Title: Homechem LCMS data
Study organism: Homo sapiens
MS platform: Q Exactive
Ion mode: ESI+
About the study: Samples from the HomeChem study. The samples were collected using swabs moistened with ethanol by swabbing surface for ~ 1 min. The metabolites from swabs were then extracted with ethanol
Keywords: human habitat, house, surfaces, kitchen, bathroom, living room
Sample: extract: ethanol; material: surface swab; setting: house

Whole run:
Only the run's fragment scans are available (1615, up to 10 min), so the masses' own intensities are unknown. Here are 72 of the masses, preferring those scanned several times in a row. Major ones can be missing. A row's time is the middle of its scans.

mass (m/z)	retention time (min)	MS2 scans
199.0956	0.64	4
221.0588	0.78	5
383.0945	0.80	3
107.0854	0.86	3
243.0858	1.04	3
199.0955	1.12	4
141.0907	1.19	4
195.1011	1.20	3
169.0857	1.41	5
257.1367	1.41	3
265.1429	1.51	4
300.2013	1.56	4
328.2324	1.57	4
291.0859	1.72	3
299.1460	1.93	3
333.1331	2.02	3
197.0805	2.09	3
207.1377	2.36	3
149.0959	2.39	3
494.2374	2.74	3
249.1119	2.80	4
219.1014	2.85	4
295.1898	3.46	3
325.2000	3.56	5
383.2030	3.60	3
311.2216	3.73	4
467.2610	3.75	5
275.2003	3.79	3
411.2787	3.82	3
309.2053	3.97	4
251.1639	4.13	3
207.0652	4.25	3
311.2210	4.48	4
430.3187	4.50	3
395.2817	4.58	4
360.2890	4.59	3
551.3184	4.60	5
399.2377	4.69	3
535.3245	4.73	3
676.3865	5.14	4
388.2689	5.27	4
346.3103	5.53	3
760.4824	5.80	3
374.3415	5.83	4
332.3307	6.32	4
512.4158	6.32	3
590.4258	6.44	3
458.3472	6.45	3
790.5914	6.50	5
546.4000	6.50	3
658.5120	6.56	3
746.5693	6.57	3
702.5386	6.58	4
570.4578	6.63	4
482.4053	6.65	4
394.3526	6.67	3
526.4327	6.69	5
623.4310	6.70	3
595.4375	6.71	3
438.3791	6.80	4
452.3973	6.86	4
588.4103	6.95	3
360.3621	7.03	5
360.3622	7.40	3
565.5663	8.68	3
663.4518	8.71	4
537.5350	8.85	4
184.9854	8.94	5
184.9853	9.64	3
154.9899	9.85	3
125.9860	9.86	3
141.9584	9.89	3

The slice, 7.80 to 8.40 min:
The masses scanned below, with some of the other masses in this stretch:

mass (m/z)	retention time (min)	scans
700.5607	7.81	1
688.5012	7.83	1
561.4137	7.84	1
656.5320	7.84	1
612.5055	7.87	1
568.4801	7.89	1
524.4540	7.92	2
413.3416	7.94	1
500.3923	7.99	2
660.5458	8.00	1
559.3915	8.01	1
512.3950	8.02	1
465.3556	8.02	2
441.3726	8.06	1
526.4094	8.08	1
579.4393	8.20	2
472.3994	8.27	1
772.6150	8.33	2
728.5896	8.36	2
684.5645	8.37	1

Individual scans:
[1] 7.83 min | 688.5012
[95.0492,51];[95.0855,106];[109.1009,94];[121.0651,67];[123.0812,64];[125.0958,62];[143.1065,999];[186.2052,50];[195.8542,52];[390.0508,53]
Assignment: Fragments with one fitting formula: 143.1065 C8H15O2+, 121.0651 C8H9O+, 109.1009 C8H13+, 95.0855 C7H11+, 95.0492 C6H7O+.

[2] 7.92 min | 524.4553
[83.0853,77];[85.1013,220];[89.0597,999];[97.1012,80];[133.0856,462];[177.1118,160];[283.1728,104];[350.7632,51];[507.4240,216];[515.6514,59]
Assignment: Fragments with one fitting formula: 133.0856 C6H13O3+, 97.1012 C7H13+, 89.0597 C4H9O2+, 85.1013 C6H13+, 83.0853 C6H11+.

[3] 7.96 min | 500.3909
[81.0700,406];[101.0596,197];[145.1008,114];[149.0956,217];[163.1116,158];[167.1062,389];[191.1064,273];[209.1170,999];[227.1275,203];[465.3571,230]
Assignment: Best ion formula, uncertain: C26H55NNaO6+. This ion alone may not settle the call.
Fragment ions:
  81.0700 C6H9+
  101.0596 C5H9O2+
  145.1008 C11H13+
  149.0956 C10H13O+
  163.1116 C11H15O+
  167.1062 C10H15O2+
  191.1064 C12H15O2+
  209.1170 C12H17O3+
  227.1275 C12H19O4+

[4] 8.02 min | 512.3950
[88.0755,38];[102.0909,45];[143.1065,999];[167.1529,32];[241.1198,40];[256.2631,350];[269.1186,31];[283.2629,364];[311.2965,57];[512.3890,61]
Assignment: Fragments with one fitting formula: 143.1065 C8H15O2+. Candidate ion formulas, none certain: C29H54NO6+ 0.35.

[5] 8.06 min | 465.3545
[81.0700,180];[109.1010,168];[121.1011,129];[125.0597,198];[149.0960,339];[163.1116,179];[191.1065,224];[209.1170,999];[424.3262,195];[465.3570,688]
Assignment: Fragments with one fitting formula: 163.1116 C11H15O+, 149.0960 C10H13O+, 125.0597 C7H9O2+, 109.1010 C8H13+, 81.0700 C6H9+.

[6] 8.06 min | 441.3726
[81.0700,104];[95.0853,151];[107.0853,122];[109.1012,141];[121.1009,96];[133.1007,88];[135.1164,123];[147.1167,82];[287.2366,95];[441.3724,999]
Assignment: Likely formula C30H48O2 ([M+H]+, ion C30H49O2+). Likely class: Prenol lipids.
Chance of each structure:
  Soyaspongenol C, CC1(C)C=CC2(C)CCC3(C)C(=CCC4C5(C)CCC(O)C(C)(CO)C5CCC43C)C2C1 as [M+H]+, p=0.28
  soyasapogenol B, CC1(C)CC(O)C2(C)CCC3(C)C(=CCC4C5(C)CCC(O)C(C)(CO)C5CCC43C)C2C1 as [M+H-H2O]+, p=0.08
  CC1C(=O)CCC2C1(C)CCC1C2(C)CCC2(C)C3CC(C)(CO)CCC3(CO)CCC12C as [M+H-H2O]+, p=0.03
  not listed, p=0.61
Fragment ions:
  81.0700 C6H9+
  95.0853 C7H11+
  107.0853 C8H11+
  109.1012 C8H13+
  133.1007 C10H13+
  135.1164 C10H15+
  147.1167 C11H15+
  287.2366 C20H31O+ (loss of C10H18O)
  441.3724 precursor

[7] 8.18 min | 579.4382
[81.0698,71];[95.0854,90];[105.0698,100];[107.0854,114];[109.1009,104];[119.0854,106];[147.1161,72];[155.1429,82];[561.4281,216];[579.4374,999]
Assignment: Best ion formula, uncertain: C38H59O4+. A better scan would help confirm this.
Fragment ions:
  81.0698 C6H9+
  95.0854 C7H11+
  105.0698 C8H9+
  107.0854 C8H11+
  109.1009 C8H13+
  119.0854 C9H11+
  147.1161 C11H15+
  155.1429 C10H19O+
  561.4281 C38H57O3+ (loss of H2O)
  579.4374 precursor

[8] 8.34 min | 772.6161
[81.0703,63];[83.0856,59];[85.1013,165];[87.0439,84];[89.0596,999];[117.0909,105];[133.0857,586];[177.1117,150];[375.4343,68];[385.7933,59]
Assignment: Likely CCCCCCCCCCCCCCCCCCOCCOCCOCCOCCOCCOCCOCCOCCOCCOCCOCCO or a close isomer (C40H82O12, [M+NH4]+). Likely class: Organooxygen compounds.
Fragment ions:
  81.0703 C6H9+
  83.0856 C6H11+
  85.1013 C6H13+
  87.0439 C4H7O2+
  89.0596 C4H9O2+
  117.0909 C6H13O2+
  133.0857 C6H13O3+
  177.1117 C8H17O4+

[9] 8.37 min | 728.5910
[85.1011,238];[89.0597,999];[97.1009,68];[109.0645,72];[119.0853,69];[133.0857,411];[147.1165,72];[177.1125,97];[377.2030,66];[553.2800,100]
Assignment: Fragments with one fitting formula: 147.1165 C11H15+, 133.0857 C6H13O3+, 119.0853 C9H11+, 109.0645 C7H9O+, 97.1009 C7H13+, 89.0597 C4H9O2+, 85.1011 C6H13+.

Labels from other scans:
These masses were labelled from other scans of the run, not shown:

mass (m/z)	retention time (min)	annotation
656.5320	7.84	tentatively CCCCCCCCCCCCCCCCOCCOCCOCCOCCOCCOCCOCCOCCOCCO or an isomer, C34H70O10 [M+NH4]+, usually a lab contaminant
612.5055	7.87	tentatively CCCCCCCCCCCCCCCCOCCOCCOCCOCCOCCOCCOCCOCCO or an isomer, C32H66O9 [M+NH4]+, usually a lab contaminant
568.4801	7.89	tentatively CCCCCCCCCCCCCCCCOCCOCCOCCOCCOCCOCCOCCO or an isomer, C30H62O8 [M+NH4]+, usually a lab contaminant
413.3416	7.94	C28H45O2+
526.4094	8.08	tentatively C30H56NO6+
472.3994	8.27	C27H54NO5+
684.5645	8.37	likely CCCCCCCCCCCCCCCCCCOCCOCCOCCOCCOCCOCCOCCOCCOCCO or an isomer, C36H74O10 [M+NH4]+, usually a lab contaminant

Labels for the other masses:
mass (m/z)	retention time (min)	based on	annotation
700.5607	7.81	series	likely an ethoxylated polymer, in a series with steps of C2H4O
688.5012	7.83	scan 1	unknown
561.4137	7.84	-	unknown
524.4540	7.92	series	likely an ethoxylated polymer, in a series with steps of C2H4O
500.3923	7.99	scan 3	tentatively C26H55NNaO6+
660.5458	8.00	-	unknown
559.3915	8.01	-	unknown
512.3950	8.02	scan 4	unknown
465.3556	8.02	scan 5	unknown
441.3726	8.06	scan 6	probably C30H48O2 [M+H]+
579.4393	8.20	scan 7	tentatively C38H59O4+
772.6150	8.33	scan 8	likely CCCCCCCCCCCCCCCCCCOCCOCCOCCOCCOCCOCCOCCOCCOCCOCCOCCO or an isomer, C40H82O12 [M+NH4]+, usually a lab contaminant
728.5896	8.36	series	likely an ethoxylated polymer, in a series with steps of C2H4O